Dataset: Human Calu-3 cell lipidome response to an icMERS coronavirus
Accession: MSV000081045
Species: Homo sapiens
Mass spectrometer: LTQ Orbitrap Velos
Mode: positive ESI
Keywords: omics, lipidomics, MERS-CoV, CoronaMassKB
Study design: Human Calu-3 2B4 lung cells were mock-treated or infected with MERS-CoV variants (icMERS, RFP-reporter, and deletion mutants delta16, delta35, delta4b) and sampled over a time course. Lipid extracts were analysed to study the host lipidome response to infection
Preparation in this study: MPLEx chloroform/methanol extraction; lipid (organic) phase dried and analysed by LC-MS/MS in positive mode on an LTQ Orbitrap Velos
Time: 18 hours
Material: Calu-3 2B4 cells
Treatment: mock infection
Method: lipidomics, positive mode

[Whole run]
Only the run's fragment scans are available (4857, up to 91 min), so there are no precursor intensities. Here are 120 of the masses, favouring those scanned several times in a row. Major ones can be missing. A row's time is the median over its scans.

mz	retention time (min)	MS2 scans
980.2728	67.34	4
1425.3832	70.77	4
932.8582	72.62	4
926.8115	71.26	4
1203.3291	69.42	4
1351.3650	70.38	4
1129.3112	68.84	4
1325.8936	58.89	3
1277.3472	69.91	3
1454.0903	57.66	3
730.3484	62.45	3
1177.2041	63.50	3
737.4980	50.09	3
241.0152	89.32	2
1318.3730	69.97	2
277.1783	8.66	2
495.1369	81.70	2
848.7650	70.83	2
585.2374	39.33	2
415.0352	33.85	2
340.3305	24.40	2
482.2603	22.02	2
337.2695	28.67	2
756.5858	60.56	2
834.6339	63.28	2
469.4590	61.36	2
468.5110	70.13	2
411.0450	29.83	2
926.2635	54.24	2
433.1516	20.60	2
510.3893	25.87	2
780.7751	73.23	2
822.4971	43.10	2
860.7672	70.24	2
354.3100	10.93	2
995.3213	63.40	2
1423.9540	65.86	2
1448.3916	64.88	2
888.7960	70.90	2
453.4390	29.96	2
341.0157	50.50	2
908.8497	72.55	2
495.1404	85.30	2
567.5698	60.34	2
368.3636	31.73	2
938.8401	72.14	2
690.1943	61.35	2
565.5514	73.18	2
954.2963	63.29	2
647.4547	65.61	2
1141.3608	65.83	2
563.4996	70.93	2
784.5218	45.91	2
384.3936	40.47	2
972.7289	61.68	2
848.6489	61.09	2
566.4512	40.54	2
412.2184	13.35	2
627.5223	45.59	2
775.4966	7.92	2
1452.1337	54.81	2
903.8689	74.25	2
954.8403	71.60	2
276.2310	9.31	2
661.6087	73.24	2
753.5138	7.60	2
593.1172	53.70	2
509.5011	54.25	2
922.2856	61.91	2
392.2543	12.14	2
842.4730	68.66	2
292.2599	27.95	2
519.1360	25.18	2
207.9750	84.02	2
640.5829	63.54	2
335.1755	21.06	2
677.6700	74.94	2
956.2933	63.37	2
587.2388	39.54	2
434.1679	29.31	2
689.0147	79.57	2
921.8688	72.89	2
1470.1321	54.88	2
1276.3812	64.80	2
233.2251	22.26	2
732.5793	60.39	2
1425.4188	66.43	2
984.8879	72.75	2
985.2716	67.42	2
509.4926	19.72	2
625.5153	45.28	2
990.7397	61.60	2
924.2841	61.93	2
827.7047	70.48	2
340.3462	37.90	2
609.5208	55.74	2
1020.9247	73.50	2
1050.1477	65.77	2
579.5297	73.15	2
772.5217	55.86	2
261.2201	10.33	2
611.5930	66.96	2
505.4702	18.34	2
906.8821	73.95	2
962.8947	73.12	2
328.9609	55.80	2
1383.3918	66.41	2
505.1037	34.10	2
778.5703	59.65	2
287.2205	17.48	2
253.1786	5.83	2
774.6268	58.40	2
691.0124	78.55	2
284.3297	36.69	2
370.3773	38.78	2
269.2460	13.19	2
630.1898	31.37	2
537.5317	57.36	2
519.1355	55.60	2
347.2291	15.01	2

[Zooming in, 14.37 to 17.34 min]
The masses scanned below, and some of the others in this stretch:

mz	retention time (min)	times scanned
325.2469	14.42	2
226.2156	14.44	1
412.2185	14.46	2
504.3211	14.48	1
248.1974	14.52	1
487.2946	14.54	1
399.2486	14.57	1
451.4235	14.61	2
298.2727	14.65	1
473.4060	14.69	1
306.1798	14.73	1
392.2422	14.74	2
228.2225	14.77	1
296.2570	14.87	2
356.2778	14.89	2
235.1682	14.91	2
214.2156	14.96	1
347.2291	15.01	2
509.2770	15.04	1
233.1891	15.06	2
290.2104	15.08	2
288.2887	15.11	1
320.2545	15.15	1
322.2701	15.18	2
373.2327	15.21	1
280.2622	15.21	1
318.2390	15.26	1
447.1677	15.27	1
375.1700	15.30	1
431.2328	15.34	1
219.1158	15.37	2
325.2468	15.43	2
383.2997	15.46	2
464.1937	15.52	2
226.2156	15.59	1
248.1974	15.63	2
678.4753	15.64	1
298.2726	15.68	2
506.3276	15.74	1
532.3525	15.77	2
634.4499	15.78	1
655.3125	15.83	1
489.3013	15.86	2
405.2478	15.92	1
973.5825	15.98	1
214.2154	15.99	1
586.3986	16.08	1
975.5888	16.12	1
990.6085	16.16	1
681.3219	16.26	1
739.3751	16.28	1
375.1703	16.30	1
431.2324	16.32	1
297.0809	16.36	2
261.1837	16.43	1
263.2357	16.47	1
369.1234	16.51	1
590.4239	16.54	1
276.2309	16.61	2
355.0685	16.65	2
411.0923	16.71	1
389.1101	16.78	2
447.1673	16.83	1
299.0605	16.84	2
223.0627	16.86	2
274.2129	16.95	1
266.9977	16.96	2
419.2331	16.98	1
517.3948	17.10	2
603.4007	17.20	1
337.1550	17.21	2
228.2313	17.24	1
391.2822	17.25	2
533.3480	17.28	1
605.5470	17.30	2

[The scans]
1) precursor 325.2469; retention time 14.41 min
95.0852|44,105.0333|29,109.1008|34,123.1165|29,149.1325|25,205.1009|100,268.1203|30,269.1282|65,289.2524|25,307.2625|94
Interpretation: Ion formula probably C18H33N2O3+. This scan alone may not settle the call.
Annotated peaks:
  95.0852 = C7H11+
  105.0333 = C7H5O+
  109.1008 = C8H13+
  123.1165 = C9H15+
  149.1325 = C11H17+

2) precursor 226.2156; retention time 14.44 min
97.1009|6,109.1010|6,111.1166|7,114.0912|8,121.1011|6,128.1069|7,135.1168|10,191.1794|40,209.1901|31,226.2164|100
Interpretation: Composition C14H28NO+; not identified further. Class: Fatty Acyls.
Annotated peaks:
  97.1009 = C7H13+
  109.1010 = C8H13+
  111.1166 = C8H15+
  114.0912 = C6H12NO+
  121.1011 = C9H13+
  128.1069 = C7H14NO+
  191.1794 = C14H23+
  209.1901 = C14H25O+
  226.2164 = C14H28NO+ precursor

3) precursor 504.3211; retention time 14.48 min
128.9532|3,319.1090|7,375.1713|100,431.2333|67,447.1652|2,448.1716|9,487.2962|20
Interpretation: Ion formula probably C29H47NO4P+.
Chance of each structure for C29H43O4P [M+NH4]+:
  CC(C)(C)c1cc2c(c(C(C)(C)C)c1)OP(=O)(O)Oc1c(cc(C(C)(C)C)cc1C(C)(C)C)C2 0.47
  none of these 0.53
Annotated peaks:
  319.1090 = C17H20O4P+
  375.1713 = C21H28O4P+
  431.2333 = C25H36O4P+
  487.2962 = C29H44O4P+

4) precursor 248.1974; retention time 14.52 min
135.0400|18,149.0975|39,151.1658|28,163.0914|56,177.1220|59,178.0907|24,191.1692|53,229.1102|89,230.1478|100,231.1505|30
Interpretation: Ion formula probably C14H27NNaO+. This ion alone may not settle the call. Some main peaks are unassigned, so the spectrum may be mixed.

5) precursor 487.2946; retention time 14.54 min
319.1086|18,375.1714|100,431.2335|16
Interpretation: [M+H]+ of C29H43O4P; best candidate, uncertain: CC(C)(C)c1cc2c(c(C(C)(C)C)c1)OP(=O)(O)Oc1c(cc(C(C)(C)C)cc1C(C)(C)C)C2. Class: Organic phosphoric acids and derivatives.
Chance of each structure for C29H43O4P [M+H]+:
  CC(C)(C)c1cc2c(c(C(C)(C)C)c1)OP(=O)(O)Oc1c(cc(C(C)(C)C)cc1C(C)(C)C)C2 0.54
  CC(C)(C)c1ccc2c(C(C)(C)C)c1Cc1c(C(C)(C)C)ccc(c1C(C)(C)C)OP(=O)(O)O2 0.04
  COP1(=O)Oc2c(cc(C(C)(C)C)cc2C(C)(C)C)-c2cc(C(C)(C)C)cc(C(C)(C)C)c2O1 0.04
  CC(C)(C)c1cc2c(c(C(C)(C)C)c1)Cc1c(cc(C(C)(C)C)cc1C(C)(C)C)OP(=O)(O)O2 0.04
  none of these 0.34
Annotated peaks:
  319.1086 = C17H20O4P+
  375.1714 = C21H28O4P+
  431.2335 = C25H36O4P+

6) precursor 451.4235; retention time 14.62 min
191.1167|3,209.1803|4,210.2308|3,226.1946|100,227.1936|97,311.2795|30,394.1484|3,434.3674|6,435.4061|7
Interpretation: Composition C28H55N2O2+; not identified further. This scan alone may not settle the call.

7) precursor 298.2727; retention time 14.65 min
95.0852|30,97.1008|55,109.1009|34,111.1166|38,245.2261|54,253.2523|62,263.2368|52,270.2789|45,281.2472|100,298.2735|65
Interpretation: Composition C18H36NO2+; not identified further.
Annotated peaks:
  95.0852 = C7H11+
  97.1008 = C7H13+
  109.1009 = C8H13+
  111.1166 = C8H15+
  245.2261 = C18H29+
  253.2523 = C17H33O+
  263.2368 = C18H31O+
  270.2789 = C17H36NO+
  281.2472 = C18H33O2+
  298.2735 = C18H36NO2+ precursor

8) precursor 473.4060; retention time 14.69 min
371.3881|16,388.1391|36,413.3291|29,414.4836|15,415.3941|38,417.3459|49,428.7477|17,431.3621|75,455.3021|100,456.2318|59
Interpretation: Ion formula probably C28H54N2NaO2+. This ion alone may not settle the call.

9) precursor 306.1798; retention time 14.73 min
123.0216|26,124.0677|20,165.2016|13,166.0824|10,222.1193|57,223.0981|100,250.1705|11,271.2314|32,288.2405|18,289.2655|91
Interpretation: Ion formula probably C16H24N3O3+. This scan alone may not settle the call. Some main peaks are unassigned, so the spectrum may be mixed.

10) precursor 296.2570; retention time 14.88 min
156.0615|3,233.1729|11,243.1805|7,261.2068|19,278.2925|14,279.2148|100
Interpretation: Composition C18H34NO2+; not identified further. This scan alone may not settle the call. Some main peaks are unassigned, so the spectrum may be mixed.

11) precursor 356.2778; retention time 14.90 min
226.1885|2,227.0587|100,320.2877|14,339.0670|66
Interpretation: Ion formula probably C20H38NO4+. Some main peaks are unassigned, so the spectrum may be mixed.

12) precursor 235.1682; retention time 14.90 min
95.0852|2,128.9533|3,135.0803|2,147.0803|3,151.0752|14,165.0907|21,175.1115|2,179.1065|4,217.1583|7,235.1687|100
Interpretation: Likely formula C15H22O2 ([M+H]+, ion C15H23O2+). Class: Organooxygen compounds.
Annotated peaks:
  95.0852 = C7H11+
  135.0803 = C9H11O+
  147.0803 = C10H11O+
  151.0752 = C9H11O2+
  165.0907 = C10H13O2+
  175.1115 = C12H15O+
  179.1065 = C11H15O2+
  217.1583 = C15H21O+
  235.1687 = C15H23O2+ precursor

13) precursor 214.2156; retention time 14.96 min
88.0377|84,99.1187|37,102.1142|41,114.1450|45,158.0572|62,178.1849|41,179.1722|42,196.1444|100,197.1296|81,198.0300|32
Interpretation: Ion formula probably C13H28NO+. This scan alone may not settle the call. Some main peaks are unassigned, so the spectrum may be mixed.

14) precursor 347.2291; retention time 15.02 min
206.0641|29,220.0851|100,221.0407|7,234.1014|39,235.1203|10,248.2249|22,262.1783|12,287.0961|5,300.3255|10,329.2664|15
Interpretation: Ion formula probably C18H32N2NaO3+. This ion alone may not settle the call. Some main peaks are unassigned, so the spectrum may be mixed.

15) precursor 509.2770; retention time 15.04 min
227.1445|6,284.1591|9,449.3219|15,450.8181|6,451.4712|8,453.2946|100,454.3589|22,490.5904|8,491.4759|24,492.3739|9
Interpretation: Ion formula probably C29H43NaO4P+. This ion alone may not settle the call.

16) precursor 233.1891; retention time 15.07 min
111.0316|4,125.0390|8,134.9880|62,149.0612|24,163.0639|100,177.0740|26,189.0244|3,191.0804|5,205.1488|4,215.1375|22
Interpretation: Composition C16H25O+; not identified further. This scan alone may not settle the call. Some main peaks are unassigned, so the spectrum may be mixed.

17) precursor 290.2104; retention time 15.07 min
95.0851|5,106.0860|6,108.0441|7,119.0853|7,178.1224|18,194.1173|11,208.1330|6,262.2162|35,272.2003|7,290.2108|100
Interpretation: Composition C18H28NO2+; not identified further.
Annotated peaks:
  95.0851 = C7H11+
  106.0860 = C4H12NO2+
  108.0441 = C6H6NO+
  119.0853 = C9H11+
  178.1224 = C11H16NO+
  194.1173 = C11H16NO2+
  208.1330 = C12H18NO2+
  262.2162 = C17H28NO+
  272.2003 = C18H26NO+
  290.2108 = C18H28NO2+ precursor

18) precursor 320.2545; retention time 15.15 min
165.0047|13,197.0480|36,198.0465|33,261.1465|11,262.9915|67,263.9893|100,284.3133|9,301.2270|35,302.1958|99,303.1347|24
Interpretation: Ion formula probably C18H35NNaO2+. This ion alone may not settle the call.

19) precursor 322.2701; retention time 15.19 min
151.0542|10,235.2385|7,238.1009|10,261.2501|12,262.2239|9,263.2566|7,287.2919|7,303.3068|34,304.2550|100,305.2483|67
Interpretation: Ion formula probably C18H37NNaO2+. This ion alone may not settle the call.

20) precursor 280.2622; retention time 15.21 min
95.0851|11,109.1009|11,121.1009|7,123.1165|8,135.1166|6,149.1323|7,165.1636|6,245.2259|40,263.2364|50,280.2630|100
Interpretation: Composition C18H34NO+; not identified further. Class: Fatty Acyls.
Annotated peaks:
  95.0851 = C7H11+
  109.1009 = C8H13+
  121.1009 = C9H13+
  123.1165 = C9H15+
  135.1166 = C10H15+
  149.1323 = C11H17+
  165.1636 = C12H21+
  245.2259 = C18H29+
  263.2364 = C18H31O+
  280.2630 = C18H34NO+ precursor

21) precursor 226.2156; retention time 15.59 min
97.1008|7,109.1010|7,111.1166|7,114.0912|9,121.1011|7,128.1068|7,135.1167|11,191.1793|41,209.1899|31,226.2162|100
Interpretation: Composition C14H28NO+; not identified further. Class: Fatty Acyls.
Annotated peaks:
  97.1008 = C7H13+
  109.1010 = C8H13+
  111.1166 = C8H15+
  114.0912 = C6H12NO+
  121.1011 = C9H13+
  128.1068 = C7H14NO+
  191.1793 = C14H23+
  209.1899 = C14H25O+
  226.2162 = C14H28NO+ precursor

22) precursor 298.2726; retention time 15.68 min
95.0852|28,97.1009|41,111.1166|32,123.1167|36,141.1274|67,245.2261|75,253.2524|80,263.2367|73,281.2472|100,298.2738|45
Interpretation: Composition C18H36NO2+; not identified further.
Annotated peaks:
  95.0852 = C7H11+
  97.1009 = C7H13+
  111.1166 = C8H15+
  123.1167 = C9H15+
  141.1274 = C9H17O+
  245.2261 = C18H29+
  253.2524 = C17H33O+
  263.2367 = C18H31O+
  281.2472 = C18H33O2+
  298.2738 = C18H36NO2+ precursor

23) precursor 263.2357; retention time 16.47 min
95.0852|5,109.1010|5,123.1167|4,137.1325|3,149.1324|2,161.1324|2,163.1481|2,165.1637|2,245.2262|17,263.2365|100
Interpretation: Composition C18H31O+; not identified further. Class: Fatty Acyls.
Annotated peaks:
  95.0852 = C7H11+
  109.1010 = C8H13+
  123.1167 = C9H15+
  137.1325 = C10H17+
  149.1324 = C11H17+
  161.1324 = C12H17+
  163.1481 = C12H19+
  165.1637 = C12H21+
  245.2262 = C18H29+
  263.2365 = C18H31O+ precursor

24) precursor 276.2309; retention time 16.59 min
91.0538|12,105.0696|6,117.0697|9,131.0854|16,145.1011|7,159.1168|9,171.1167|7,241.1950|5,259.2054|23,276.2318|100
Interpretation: Composition C18H30NO+; not identified further.
Annotated peaks:
  91.0538 = C7H7+
  105.0696 = C8H9+
  117.0697 = C9H9+
  131.0854 = C10H11+
  145.1011 = C11H13+
  159.1168 = C12H15+
  241.1950 = C18H25+
  259.2054 = C18H27O+
  276.2318 = C18H30NO+ precursor

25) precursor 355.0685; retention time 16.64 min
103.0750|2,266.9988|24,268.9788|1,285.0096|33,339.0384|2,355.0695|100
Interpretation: Likely siloxane background ion.

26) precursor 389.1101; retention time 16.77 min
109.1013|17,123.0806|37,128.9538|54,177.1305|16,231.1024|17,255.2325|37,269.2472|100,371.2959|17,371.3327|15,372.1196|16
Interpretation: By mass alone: 123.0806 C8H11O+, 109.1013 C8H13+. No confident formula. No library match.

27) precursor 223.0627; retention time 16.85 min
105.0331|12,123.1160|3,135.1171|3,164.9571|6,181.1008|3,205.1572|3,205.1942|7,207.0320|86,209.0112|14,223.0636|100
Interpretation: Likely siloxane background ion.

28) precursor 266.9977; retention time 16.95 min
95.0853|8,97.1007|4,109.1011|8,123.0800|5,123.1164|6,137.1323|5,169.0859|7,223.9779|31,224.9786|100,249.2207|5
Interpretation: No confident formula. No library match.

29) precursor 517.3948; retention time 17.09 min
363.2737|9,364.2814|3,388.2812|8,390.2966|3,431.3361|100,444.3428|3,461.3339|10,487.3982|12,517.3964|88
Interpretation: Tentative formulas, best first: C29H54N2NaO4+, score 0.11. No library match.

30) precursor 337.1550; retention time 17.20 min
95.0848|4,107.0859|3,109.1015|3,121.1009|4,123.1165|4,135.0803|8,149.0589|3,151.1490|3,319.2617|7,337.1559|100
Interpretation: By mass alone: 135.0803 C9H11O+, 123.1165 C9H15+, 121.1009 C9H13+, 109.1015 C8H13+, 107.0859 C8H11+, 95.0848 C7H11+. No confident formula. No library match.

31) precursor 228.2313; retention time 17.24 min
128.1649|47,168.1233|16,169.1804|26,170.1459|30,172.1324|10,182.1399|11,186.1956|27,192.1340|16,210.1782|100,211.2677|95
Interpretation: Ion formula probably C14H30NO+. This scan alone may not settle the call. Some main peaks are unassigned, so the spectrum may be mixed.

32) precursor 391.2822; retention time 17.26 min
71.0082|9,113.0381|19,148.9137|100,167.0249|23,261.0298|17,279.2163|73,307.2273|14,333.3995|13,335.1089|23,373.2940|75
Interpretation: Ion formula probably C24H39O4+. Some main peaks are unassigned, so the spectrum may be mixed.

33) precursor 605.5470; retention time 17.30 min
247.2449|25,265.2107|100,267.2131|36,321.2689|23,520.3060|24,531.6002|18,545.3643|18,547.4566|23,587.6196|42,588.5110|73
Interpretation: Composition C39H73O4+; not identified further. This scan alone may not settle the call.

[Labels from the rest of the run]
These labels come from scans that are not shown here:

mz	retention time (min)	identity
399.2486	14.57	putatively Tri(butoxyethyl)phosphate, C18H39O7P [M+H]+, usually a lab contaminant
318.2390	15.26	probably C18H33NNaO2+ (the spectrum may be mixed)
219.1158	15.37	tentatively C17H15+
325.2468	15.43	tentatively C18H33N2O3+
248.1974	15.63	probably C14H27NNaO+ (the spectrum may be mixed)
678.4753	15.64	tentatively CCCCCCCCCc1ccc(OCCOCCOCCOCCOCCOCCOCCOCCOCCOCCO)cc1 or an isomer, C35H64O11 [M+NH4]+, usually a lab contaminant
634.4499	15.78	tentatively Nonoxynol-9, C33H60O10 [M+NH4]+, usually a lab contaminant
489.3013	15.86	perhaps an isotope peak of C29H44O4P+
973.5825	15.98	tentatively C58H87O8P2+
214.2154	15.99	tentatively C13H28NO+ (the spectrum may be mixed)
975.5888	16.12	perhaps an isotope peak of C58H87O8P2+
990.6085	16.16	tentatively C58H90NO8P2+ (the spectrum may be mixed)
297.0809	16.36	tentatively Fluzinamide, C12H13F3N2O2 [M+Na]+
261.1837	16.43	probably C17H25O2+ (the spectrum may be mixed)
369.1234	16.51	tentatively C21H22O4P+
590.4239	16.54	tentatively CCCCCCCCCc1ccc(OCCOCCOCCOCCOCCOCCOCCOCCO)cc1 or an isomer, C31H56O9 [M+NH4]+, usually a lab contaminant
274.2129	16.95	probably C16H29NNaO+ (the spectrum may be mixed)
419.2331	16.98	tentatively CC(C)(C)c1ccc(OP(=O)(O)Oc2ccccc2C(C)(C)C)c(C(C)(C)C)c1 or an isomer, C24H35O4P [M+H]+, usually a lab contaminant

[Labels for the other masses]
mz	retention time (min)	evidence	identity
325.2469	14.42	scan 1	tentatively C18H33N2O3+
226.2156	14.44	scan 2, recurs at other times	C14H28NO+ (perhaps background, or a peak's tail)
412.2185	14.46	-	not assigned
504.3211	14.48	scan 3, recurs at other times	tentatively C29H47NO4P+ (perhaps background, or a peak's tail)
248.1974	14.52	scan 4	tentatively C14H27NNaO+ (the spectrum may be mixed)
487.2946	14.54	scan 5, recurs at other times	tentatively CC(C)(C)c1cc2c(c(C(C)(C)C)c1)OP(=O)(O)Oc1c(cc(C(C)(C)C)cc1C(C)(C)C)C2, C29H43O4P [M+H]+, usually a lab contaminant (perhaps background, or a peak's tail)
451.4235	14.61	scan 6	probably C28H55N2O2+
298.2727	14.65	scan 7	C18H36NO2+
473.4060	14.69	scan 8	tentatively C28H54N2NaO2+
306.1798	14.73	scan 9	tentatively C16H24N3O3+ (the spectrum may be mixed)
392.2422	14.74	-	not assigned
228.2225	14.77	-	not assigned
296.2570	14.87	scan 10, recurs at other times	probably C18H34NO2+ (the spectrum may be mixed) (perhaps background, or a peak's tail)
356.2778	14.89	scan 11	tentatively C20H38NO4+ (the spectrum may be mixed)
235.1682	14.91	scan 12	probably C15H22O2 [M+H]+
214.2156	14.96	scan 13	tentatively C13H28NO+ (the spectrum may be mixed)
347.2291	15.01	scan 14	tentatively C18H32N2NaO3+ (the spectrum may be mixed)
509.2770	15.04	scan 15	tentatively C29H43NaO4P+
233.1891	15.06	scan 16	probably C16H25O+ (the spectrum may be mixed)
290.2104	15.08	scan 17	C18H28NO2+
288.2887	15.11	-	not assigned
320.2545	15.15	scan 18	tentatively C18H35NNaO2+
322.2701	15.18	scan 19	tentatively C18H37NNaO2+
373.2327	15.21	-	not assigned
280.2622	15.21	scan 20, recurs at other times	C18H34NO+ (perhaps background, or a peak's tail)
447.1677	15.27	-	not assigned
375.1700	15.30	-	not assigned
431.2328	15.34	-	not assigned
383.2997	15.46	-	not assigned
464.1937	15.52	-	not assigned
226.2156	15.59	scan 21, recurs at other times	C14H28NO+ (perhaps background, or a peak's tail)
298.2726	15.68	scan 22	C18H36NO2+
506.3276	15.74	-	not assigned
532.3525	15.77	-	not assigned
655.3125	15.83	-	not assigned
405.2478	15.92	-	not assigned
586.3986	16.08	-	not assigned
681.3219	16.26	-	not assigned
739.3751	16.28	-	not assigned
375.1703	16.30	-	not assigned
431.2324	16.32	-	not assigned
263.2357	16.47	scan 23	C18H31O+
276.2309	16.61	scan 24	C18H30NO+
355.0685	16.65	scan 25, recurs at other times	probably a siloxane background ion (perhaps background, or a peak's tail)
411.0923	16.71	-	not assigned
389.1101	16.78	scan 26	not assigned
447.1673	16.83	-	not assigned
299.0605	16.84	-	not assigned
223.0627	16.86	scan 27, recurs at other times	probably a siloxane background ion (perhaps background, or a peak's tail)
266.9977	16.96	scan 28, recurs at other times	not assigned (perhaps background, or a peak's tail)
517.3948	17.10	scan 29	not assigned
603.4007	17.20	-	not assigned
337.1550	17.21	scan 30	not assigned
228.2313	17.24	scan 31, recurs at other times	tentatively C14H30NO+ (the spectrum may be mixed) (perhaps background, or a peak's tail)
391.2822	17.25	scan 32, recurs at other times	tentatively C24H39O4+ (the spectrum may be mixed) (perhaps background, or a peak's tail)
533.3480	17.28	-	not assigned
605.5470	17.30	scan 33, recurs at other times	probably C39H73O4+ (perhaps background, or a peak's tail)